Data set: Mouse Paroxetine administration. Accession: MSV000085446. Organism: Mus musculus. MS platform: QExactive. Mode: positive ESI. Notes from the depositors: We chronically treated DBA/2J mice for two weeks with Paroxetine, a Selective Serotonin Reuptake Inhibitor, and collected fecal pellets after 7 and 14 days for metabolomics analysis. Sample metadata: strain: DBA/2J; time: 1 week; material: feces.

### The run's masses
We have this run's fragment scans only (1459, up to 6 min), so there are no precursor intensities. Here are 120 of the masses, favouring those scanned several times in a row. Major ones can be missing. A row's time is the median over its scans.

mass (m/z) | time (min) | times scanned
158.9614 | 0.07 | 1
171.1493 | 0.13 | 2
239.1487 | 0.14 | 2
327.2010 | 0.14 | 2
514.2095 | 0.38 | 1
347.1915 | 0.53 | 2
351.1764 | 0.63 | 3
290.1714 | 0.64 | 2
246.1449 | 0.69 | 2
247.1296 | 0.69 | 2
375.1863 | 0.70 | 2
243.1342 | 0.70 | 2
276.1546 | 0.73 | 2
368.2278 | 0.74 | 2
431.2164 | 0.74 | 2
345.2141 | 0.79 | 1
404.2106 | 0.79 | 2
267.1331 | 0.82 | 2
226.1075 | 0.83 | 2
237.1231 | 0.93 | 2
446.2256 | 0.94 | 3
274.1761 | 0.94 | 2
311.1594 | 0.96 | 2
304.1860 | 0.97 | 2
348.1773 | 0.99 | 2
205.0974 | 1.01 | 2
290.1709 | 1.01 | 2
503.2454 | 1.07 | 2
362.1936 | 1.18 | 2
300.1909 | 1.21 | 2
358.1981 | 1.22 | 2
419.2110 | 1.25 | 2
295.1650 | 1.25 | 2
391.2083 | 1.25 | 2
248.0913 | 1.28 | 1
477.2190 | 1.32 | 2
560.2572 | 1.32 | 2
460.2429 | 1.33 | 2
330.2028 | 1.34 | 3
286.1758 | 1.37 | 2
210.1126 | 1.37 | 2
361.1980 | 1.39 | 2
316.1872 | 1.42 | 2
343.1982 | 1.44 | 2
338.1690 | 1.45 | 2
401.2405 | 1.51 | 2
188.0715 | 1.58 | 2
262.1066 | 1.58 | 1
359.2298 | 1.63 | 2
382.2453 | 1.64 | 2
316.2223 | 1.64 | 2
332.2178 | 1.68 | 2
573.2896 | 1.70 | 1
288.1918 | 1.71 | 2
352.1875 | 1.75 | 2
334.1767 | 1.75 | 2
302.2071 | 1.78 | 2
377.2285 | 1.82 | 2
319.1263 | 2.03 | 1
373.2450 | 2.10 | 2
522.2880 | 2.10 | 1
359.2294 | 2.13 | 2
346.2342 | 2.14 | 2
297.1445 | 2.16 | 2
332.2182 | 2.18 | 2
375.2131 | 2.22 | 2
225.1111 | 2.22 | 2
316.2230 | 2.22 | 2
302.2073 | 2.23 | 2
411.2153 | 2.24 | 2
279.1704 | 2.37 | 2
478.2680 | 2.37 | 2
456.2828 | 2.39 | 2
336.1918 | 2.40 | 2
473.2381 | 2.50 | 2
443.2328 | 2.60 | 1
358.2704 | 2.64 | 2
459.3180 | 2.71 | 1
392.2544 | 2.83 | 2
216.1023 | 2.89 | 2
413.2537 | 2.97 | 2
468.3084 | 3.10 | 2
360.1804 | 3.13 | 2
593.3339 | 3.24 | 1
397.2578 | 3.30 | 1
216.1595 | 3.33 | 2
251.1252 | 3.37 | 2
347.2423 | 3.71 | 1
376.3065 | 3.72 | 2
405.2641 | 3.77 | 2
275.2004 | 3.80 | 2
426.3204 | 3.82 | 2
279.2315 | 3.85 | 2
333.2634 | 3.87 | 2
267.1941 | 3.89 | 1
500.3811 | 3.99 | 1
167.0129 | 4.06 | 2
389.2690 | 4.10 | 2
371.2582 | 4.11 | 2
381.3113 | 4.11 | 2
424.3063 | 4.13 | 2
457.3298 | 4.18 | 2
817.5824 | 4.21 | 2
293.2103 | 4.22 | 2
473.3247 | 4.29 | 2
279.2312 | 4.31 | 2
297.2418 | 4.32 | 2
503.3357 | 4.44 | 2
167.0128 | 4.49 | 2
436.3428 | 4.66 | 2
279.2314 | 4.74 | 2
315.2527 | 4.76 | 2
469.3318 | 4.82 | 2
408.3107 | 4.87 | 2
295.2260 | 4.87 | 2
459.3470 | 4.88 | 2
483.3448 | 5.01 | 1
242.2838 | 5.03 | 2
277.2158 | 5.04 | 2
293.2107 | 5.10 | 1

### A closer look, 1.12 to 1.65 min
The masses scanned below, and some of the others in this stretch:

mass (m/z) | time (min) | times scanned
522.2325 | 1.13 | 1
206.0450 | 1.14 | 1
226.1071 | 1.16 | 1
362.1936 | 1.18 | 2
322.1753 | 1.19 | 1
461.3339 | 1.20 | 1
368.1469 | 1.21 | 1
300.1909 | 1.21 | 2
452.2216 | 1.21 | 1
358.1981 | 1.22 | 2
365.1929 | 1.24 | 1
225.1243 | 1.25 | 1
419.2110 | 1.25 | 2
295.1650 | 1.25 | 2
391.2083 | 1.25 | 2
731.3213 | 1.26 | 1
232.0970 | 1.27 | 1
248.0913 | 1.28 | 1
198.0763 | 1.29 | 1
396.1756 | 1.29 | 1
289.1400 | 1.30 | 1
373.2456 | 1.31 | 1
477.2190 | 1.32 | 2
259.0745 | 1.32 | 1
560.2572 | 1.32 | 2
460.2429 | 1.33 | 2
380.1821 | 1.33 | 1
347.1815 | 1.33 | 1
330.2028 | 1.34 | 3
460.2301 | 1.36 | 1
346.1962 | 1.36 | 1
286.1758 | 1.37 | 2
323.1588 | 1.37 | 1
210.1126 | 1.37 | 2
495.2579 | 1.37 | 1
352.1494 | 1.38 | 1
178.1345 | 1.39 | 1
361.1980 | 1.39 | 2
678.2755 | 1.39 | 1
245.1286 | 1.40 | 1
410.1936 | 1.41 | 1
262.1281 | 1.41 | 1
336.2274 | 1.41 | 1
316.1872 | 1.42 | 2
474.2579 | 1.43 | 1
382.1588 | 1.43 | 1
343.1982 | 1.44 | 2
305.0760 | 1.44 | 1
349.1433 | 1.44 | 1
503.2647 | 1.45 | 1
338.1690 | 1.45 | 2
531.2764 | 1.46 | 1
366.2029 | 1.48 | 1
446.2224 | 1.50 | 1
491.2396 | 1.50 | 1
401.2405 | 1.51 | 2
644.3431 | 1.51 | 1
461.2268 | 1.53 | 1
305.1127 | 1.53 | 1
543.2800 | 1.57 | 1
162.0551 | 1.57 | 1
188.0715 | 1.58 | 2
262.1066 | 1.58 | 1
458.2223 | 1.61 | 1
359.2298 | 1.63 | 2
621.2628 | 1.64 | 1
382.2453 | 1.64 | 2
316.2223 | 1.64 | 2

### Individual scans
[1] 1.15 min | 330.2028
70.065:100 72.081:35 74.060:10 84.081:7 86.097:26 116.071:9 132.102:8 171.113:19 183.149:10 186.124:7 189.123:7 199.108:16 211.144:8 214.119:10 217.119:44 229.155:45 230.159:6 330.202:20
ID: C15H28N3O5+; most likely C15H27N3O5 as [M+H]+. No structure assigned.
Peak assignments:
70.065 C4H8N+
72.081 C4H10N+
74.060 C3H8NO+
84.081 C5H10N+
86.097 C5H12N+
116.071 C5H10NO2+
132.102 C6H14NO2+
171.113 C8H15N2O2+
183.149 C10H19N2O+
186.124 C8H16N3O2+
189.123 C8H17N2O3+
199.108 C9H15N2O3+
211.144 C11H19N2O2+
214.119 C9H16N3O3+
217.119 C9H17N2O4+
229.155 C11H21N2O3+
330.202 precursor

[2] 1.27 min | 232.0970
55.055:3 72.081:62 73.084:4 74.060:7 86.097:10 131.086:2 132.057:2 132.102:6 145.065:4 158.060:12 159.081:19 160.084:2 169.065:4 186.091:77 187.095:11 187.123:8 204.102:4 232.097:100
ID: The ion is C13H14NO3+.
Peak assignments:
74.060 C3H8NO+
145.065 C10H9O+ (C3H5NO2 lost)
158.060 C10H8NO+ (C3H6O2 lost)
159.081 C11H11O+ (C2H3NO2 lost)
169.065 C12H9O+ (CH5NO2 lost)
186.091 C12H12NO+ (CH2O2 lost)
204.102 C12H14NO2+ (CO lost)
232.097 precursor

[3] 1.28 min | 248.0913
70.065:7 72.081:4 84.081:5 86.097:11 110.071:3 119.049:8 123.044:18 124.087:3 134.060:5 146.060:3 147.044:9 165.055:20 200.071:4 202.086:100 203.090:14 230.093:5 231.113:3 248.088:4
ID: C13H14NO4+; most likely C13H13NO4 as [M+H]+. No structure assigned.
Peak assignments:
70.065 C4H8N+
84.081 C5H10N+
119.049 C8H7O+
123.044 C7H7O2+
134.060 C8H8NO+
147.044 C9H7O2+
165.055 C9H9O3+ (C4H5NO lost)
202.086 C12H12NO2+ (CH2O2 lost)
Possible structures for C13H13NO4 [M+H]+ (probability):
2-(but-2-ynoylamino)-3-(4-hydroxyphenyl)propanoic acid, CC#CC(=O)NC(Cc1ccc(O)cc1)C(=O)O 0.40
not listed 0.60

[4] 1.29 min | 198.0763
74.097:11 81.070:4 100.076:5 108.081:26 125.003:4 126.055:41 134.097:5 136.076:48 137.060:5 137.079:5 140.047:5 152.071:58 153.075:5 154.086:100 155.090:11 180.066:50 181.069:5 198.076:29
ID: C9H12NO4+; most likely C9H11NO4 as [M+H]+. No structure assigned.
Peak assignments:
81.070 C6H9+
100.076 C5H10NO+ (C4H2O3 lost)
108.081 C7H10N+ (C2H2O4 lost)
126.055 C6H8NO2+ (C3H4O2 lost)
136.076 C8H10NO+ (CH2O3 lost)
137.060 C8H9O2+ (CH3NO2 lost)
152.071 C8H10NO2+ (CH2O2 lost)
154.086 C8H12NO2+ (CO2 lost)
180.066 C9H10NO3+ (H2O lost)
198.076 precursor

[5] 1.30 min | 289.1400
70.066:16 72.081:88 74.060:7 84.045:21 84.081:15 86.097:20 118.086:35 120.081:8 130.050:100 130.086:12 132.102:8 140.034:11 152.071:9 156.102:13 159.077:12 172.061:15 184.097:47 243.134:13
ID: C12H21N2O6+; most likely C12H20N2O6 as [M+H]+. No structure assigned. Likely class: Carboxylic acids and derivatives.
Peak assignments:
70.066 C4H8N+
72.081 C4H10N+
74.060 C3H8NO+
84.045 C4H6NO+
84.081 C5H10N+
86.097 C5H12N+
118.086 C5H12NO2+
120.081 C8H10N+
130.050 C5H8NO3+
130.086 C6H12NO2+
132.102 C6H14NO2+
140.034 C6H6NO3+
152.071 C8H10NO2+
156.102 C8H14NO2+
159.077 C6H11N2O3+
172.061 C7H10NO4+
184.097 C9H14NO3+
243.134 C11H19N2O4+ (CH2O2 lost)
Possible structures for C12H20N2O6 [M+H]+ (probability):
CC(=O)NC(CCC(=O)NC(C(=O)O)C(C)C)C(=O)O (in silico) 0.22
not listed 0.78

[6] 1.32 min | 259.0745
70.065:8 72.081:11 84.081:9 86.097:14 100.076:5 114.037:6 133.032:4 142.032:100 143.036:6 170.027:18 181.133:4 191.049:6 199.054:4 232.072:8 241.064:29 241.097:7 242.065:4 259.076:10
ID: The ion is C10H15N2O4S+.
Peak assignments:
70.065 C4H8N+
72.081 C4H10N+
84.081 C5H10N+
86.097 C5H12N+
100.076 C5H10NO+
114.037 C5H8NS+
142.032 C6H8NOS+
170.027 C7H8NO2S+ (C3H7NO2 lost)
191.049 C6H11N2O3S+ (C4H4O lost)
199.054 C8H11N2O2S+ (C2H4O2 lost)
241.064 C10H13N2O3S+ (H2O lost)
259.076 precursor

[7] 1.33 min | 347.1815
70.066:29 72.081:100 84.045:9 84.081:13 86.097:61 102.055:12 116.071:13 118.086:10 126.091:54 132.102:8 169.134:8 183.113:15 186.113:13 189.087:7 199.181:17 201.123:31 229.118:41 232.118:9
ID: C15H27N2O7+; most likely C15H26N2O7 as [M+H]+. No structure assigned.
Peak assignments:
70.066 C4H8N+
72.081 C4H10N+
84.045 C4H6NO+
84.081 C5H10N+
86.097 C5H12N+
102.055 C4H8NO2+
116.071 C5H10NO2+
118.086 C5H12NO2+
126.091 C7H12NO+
132.102 C6H14NO2+
169.134 C9H17N2O+
183.113 C9H15N2O2+
186.113 C9H16NO3+
189.087 C7H13N2O4+
199.181 C11H23N2O+
201.123 C9H17N2O3+
229.118 C10H17N2O4+
232.118 C10H18NO5+

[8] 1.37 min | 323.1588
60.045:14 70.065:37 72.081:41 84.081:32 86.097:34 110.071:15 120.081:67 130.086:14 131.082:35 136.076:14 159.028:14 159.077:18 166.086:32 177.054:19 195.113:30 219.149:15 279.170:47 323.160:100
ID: Best ion formula, uncertain: C16H23N2O5+.
Peak assignments:
60.045 C2H6NO+
70.065 C4H8N+
72.081 C4H10N+
84.081 C5H10N+
86.097 C5H12N+
120.081 C8H10N+
130.086 C6H12NO2+
131.082 C5H11N2O2+
136.076 C8H10NO+
159.028 C6H7O5+
159.077 C6H11N2O3+
166.086 C9H12NO2+
177.054 C10H9O3+
195.113 C10H15N2O2+
219.149 C13H19N2O+
279.170 C15H23N2O3+ (CO2 lost)
323.160 precursor

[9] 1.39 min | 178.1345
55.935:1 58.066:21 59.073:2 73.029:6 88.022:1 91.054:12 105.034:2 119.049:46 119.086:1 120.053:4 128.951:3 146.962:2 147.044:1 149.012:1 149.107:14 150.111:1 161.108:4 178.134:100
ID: Best ion formula, uncertain: C10H16N3+. The call may need more than this one scan.

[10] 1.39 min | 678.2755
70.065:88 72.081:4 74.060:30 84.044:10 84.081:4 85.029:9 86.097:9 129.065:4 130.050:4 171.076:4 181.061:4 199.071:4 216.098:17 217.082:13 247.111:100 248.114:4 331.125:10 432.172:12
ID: C26H44N7O12S+; most likely C26H43N7O12S as [M+H]+. No structure assigned.
Peak assignments:
70.065 C4H8N+
74.060 C3H8NO+
84.044 C4H6NO+
85.029 C4H5O2+
86.097 C5H12N+
129.065 C5H9N2O2+
130.050 C5H8NO3+
171.076 C7H11N2O3+
432.172 C16H26N5O9+

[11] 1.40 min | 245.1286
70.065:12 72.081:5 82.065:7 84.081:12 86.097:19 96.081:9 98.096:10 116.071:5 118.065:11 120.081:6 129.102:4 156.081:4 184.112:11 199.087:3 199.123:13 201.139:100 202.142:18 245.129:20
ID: C14H17N2O2+; most likely C14H16N2O2 as [M+H]+. No structure assigned.
Peak assignments:
70.065 C4H8N+
72.081 C4H10N+
82.065 C5H8N+
84.081 C5H10N+
86.097 C5H12N+
96.081 C6H10N+
98.096 C6H12N+
116.071 C5H10NO2+
118.065 C8H8N+
120.081 C8H10N+
184.112 C13H14N+ (CH3NO2 lost)
199.123 C13H15N2+ (CH2O2 lost)
201.139 C13H17N2+ (CO2 lost)
245.129 precursor

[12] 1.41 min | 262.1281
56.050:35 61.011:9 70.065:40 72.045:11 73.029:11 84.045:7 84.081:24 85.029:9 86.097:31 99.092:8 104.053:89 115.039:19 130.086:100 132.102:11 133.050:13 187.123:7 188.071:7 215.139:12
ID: Best ion formula, uncertain: C11H20NO6+. The call may need more than this one scan.
Peak assignments:
56.050 C3H6N+
70.065 C4H8N+
72.045 C3H6NO+
73.029 C3H5O2+
84.045 C4H6NO+
84.081 C5H10N+
85.029 C4H5O2+
86.097 C5H12N+
115.039 C5H7O3+
130.086 C6H12NO2+
132.102 C6H14NO2+
133.050 C5H9O4+

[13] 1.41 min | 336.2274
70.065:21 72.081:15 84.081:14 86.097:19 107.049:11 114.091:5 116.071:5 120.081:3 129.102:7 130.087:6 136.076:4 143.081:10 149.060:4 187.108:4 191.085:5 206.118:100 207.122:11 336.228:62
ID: C18H30N3O3+; most likely C18H29N3O3 as [M+H]+. No structure assigned.
Peak assignments:
70.065 C4H8N+
72.081 C4H10N+
84.081 C5H10N+
86.097 C5H12N+
107.049 C7H7O+
114.091 C6H12NO+
116.071 C5H10NO2+
129.102 C6H13N2O+
130.087 C6H12NO2+
143.081 C6H11N2O2+
149.060 C9H9O2+
206.118 C12H16NO2+
336.228 precursor
Possible structures for C18H29N3O3 [M+H]+ (probability):
CC(=O)NCCCCNCCCNC(=O)CCc1ccc(O)cc1 (in silico) 0.15
CC(=O)NCCCNCCCCNC(=O)CCc1ccc(O)cc1 (in silico) 0.03
not listed 0.82

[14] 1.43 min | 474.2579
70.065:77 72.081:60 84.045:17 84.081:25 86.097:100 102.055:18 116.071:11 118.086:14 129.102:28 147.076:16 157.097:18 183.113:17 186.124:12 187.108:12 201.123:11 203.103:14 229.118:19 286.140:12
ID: Best ion formula, uncertain: C20H36N5O8+. A better scan would help confirm this.
Peak assignments:
70.065 C4H8N+
72.081 C4H10N+
84.045 C4H6NO+
84.081 C5H10N+
86.097 C5H12N+
102.055 C4H8NO2+
116.071 C5H10NO2+
118.086 C5H12NO2+
129.102 C6H13N2O+
147.076 C5H11N2O3+
157.097 C7H13N2O2+
183.113 C9H15N2O2+
186.124 C8H16N3O2+
187.108 C8H15N2O3+
201.123 C9H17N2O3+
203.103 C8H15N2O4+
229.118 C10H17N2O4+
286.140 C12H20N3O5+

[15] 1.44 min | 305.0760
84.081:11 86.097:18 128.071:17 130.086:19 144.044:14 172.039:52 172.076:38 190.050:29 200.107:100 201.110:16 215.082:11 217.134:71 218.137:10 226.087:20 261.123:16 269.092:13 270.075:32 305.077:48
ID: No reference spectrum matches. Formula: undetermined. Low-mass fragments fit 86.097 C5H12N+, 84.081 C5H10N+. Commonly read as 86.097 (leucine or isoleucine immonium), though other structures fit.

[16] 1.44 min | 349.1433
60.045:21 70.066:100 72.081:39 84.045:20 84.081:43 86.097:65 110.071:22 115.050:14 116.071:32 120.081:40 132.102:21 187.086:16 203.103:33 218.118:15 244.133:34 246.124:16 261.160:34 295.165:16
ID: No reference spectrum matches. Formula: undetermined. Low-mass fragments fit 120.081 C8H10N+, 116.071 C5H10NO2+, 86.097 C5H12N+, 84.081 C5H10N+, 84.045 C4H6NO+, 72.081 C4H10N+, 70.066 C4H8N+, 60.045 C2H6NO+. Commonly read as 120.081 (phenylalanine immonium), 86.097 (leucine or isoleucine immonium), 84.081 (lysine or pipecolate immonium), though other structures fit.

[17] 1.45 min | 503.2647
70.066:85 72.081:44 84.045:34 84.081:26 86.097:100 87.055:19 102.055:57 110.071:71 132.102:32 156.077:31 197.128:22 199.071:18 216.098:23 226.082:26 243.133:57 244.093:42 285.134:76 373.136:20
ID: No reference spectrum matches. Formula: undetermined. Low-mass fragments fit 102.055 C4H8NO2+, 87.055 C3H7N2O+, 86.097 C5H12N+, 84.081 C5H10N+, 84.045 C4H6NO+, 72.081 C4H10N+, 70.066 C4H8N+. Commonly read as 86.097 (leucine or isoleucine immonium), 84.081 (lysine or pipecolate immonium), 84.045 (glutamate or glutamine fragment), though other structures fit.

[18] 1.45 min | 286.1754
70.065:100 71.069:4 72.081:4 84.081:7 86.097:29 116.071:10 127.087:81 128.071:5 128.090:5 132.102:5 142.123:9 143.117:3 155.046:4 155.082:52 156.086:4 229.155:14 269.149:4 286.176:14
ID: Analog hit: diprotin A | CCC(C)C(N)C(=O)N1CCCC1C(=O)NC(C(=O)O)C(C)CC | [M+H]+ | delta -56.0626 | -C4H8. So [M+H]+ of C13H23N3O4. The scaffold is a hypothesis.
Peak assignments:
70.065 C4H8N+
72.081 C4H10N+
84.081 C5H10N+
86.097 C5H12N+
116.071 C5H10NO2+
127.087 C6H11N2O+
132.102 C6H14NO2+
155.082 C7H11N2O2+
229.155 C11H21N2O3+ (C2H3NO lost)
286.176 precursor

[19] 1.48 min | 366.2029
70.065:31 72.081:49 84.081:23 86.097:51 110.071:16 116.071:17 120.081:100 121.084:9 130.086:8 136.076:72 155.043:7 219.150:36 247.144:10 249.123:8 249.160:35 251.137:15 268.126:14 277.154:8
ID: [M+H]+ of C18H27N3O5; a weak lead is Val-Phe-Thr, CC(C)C(N)C(=O)NC(Cc1ccccc1)C(=O)NC(C(=O)O)C(C)O or something close to it. Likely class: Polypeptides.
Peak assignments:
70.065 C4H8N+
72.081 C4H10N+
84.081 C5H10N+
86.097 C5H12N+
110.071 C5H8N3+
116.071 C5H10NO2+
120.081 C8H10N+
130.086 C6H12NO2+
136.076 C8H10NO+
219.150 C13H19N2O+
247.144 C14H19N2O2+
249.123 C13H17N2O3+
249.160 C14H21N2O2+
277.154 C15H21N2O3+ (C3H7NO2 lost)

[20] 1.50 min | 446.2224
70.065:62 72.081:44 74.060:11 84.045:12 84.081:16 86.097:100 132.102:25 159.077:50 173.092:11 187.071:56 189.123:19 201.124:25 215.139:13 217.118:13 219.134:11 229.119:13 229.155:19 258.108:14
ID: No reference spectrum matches. Formula: undetermined. Low-mass fragments fit 173.092 C7H13N2O3+, 159.077 C6H11N2O3+, 132.102 C6H14NO2+, 86.097 C5H12N+, 84.081 C5H10N+, 84.045 C4H6NO+, 74.060 C3H8NO+, 72.081 C4H10N+, 70.065 C4H8N+. Commonly read as 86.097 (leucine or isoleucine immonium), 84.081 (lysine or pipecolate immonium), 70.065 (proline immonium), though other structures fit.

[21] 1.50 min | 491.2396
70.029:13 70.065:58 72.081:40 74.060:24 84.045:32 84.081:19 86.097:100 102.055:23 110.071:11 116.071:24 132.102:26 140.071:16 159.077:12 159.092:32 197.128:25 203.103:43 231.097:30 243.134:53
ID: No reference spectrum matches. Ranked ion formulas (unconfirmed): C25H35N2O8+ 0.12. Low-mass fragments fit 159.092 C10H11N2+, 159.077 C6H11N2O3+, 140.071 C7H10NO2+, 116.071 C5H10NO2+, 110.071 C5H8N3+, 102.055 C4H8NO2+, 86.097 C5H12N+, 84.081 C5H10N+, 84.045 C4H6NO+, 74.060 C3H8NO+, 72.081 C4H10N+, 70.065 C4H8N+, 70.029 C3H4NO+. Commonly read as 159.092 (tryptophan immonium), 86.097 (leucine or isoleucine immonium), 84.081 (lysine or pipecolate immonium), though other structures fit.

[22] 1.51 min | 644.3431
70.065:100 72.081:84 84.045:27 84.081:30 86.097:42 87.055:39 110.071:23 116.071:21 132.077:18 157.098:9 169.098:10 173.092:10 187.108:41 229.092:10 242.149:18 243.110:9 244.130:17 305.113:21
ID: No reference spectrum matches. Formula: undetermined. Low-mass fragments fit 116.071 C5H10NO2+, 87.055 C3H7N2O+, 86.097 C5H12N+, 84.081 C5H10N+, 84.045 C4H6NO+, 72.081 C4H10N+, 70.065 C4H8N+. Commonly read as 86.097 (leucine or isoleucine immonium), 84.081 (lysine or pipecolate immonium), 84.045 (glutamate or glutamine fragment), though other structures fit.

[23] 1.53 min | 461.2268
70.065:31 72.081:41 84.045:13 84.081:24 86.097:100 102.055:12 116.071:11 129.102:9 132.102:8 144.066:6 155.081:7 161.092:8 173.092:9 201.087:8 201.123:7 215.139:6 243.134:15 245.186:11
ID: C19H33N4O9+; most likely C19H32N4O9 as [M+H]+. No structure assigned. Likely class: Polypeptides.
Peak assignments:
70.065 C4H8N+
72.081 C4H10N+
84.045 C4H6NO+
84.081 C5H10N+
86.097 C5H12N+
102.055 C4H8NO2+
116.071 C5H10NO2+
129.102 C6H13N2O+
132.102 C6H14NO2+
144.066 C6H10NO3+
155.081 C7H11N2O2+
161.092 C6H13N2O3+
173.092 C7H13N2O3+
201.087 C8H13N2O4+
201.123 C9H17N2O3+
215.139 C10H19N2O3+
243.134 C11H19N2O4+
245.186 C12H25N2O3+

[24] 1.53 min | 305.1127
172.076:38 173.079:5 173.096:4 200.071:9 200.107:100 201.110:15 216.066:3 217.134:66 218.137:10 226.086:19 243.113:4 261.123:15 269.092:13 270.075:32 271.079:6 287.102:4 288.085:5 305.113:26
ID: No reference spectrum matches. Ranked ion formulas (unconfirmed): C15H17N2O5+ 0.83. If right, neutral C15H16N2O5, [M+H]+. Under C15H17N2O5+: assigned product ions: 287.102 C15H15N2O4+, 270.075 C15H12NO4+, 269.092 C15H13N2O3+, 261.123 C14H17N2O3+, 243.113 C14H15N2O2+, 226.086 C14H12NO2+, 217.134 C13H17N2O+, 200.107 C13H14NO+, 200.071 C12H10NO2+, 173.096 C12H13O+, 172.076 C11H10NO+. Losses from the precursor: H2O + NH3 to 270.075, 2 H2O to 269.092, CO2 to 261.123.

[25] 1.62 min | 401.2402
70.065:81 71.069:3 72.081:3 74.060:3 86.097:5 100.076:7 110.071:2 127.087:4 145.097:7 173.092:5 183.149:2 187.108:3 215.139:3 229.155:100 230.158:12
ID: C18H33N4O6+; most likely C18H32N4O6 as [M+H]+. No structure assigned.
Peak assignments:
70.065 C4H8N+
86.097 C5H12N+
100.076 C5H10NO+
145.097 C6H13N2O2+
173.092 C7H13N2O3+
229.155 C11H21N2O3+

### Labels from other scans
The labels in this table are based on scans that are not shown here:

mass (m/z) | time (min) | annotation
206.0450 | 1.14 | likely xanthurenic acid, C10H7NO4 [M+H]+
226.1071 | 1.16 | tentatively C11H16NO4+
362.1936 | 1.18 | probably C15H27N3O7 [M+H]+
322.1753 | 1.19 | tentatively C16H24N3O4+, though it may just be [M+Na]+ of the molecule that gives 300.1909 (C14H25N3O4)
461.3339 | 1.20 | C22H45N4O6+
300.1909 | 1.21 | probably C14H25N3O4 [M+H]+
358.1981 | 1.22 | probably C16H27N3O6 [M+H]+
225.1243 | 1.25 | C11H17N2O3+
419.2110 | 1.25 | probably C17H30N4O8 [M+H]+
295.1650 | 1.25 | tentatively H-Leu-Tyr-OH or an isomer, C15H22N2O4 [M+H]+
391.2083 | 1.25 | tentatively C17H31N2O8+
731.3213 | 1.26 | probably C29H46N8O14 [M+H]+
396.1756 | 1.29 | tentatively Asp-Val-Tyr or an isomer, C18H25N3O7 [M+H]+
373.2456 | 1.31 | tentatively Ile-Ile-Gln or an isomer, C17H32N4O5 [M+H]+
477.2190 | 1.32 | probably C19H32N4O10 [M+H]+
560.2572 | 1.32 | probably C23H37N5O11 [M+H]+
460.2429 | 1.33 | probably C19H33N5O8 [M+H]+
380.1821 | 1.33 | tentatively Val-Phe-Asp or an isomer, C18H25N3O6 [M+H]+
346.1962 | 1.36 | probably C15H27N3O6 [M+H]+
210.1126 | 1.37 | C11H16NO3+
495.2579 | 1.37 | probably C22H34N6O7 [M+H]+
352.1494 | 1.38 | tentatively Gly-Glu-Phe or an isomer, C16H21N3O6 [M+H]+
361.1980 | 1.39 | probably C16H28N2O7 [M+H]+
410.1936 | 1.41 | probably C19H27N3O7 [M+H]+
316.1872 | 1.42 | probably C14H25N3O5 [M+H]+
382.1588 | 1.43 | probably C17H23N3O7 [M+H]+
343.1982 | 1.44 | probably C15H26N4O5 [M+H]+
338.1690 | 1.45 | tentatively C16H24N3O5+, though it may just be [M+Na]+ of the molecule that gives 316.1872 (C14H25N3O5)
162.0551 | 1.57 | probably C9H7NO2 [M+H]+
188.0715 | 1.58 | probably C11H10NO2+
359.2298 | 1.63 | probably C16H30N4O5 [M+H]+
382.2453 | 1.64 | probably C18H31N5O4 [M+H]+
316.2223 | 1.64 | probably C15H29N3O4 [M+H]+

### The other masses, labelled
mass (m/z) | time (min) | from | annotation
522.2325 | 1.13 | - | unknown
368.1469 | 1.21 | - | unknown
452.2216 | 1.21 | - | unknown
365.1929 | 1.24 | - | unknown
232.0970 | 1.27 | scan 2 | C13H14NO3+
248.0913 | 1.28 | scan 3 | probably C13H13NO4 [M+H]+
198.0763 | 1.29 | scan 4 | probably C9H11NO4 [M+H]+
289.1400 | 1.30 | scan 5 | probably C12H20N2O6 [M+H]+
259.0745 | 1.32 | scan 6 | C10H15N2O4S+
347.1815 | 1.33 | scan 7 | probably C15H26N2O7 [M+H]+
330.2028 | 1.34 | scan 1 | probably C15H27N3O5 [M+H]+
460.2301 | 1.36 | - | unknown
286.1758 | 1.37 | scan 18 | probably C13H23N3O4 [M+H]+
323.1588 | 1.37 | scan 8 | tentatively C16H23N2O5+
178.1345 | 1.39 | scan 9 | tentatively C10H16N3+
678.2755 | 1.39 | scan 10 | probably C26H43N7O12S [M+H]+
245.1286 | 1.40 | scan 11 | probably C14H16N2O2 [M+H]+
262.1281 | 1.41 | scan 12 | tentatively C11H20NO6+
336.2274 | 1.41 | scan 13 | probably C18H29N3O3 [M+H]+
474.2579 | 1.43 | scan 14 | tentatively C20H36N5O8+
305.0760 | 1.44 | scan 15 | unknown
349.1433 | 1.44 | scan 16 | unknown
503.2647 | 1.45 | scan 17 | unknown
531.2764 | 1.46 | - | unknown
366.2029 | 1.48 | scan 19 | tentatively Val-Phe-Thr or an isomer, C18H27N3O5 [M+H]+
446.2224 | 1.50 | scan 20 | unknown
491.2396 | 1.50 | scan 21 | unknown
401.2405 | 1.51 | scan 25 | probably C18H32N4O6 [M+H]+
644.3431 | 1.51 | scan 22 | unknown
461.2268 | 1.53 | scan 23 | probably C19H32N4O9 [M+H]+
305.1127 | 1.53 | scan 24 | unknown
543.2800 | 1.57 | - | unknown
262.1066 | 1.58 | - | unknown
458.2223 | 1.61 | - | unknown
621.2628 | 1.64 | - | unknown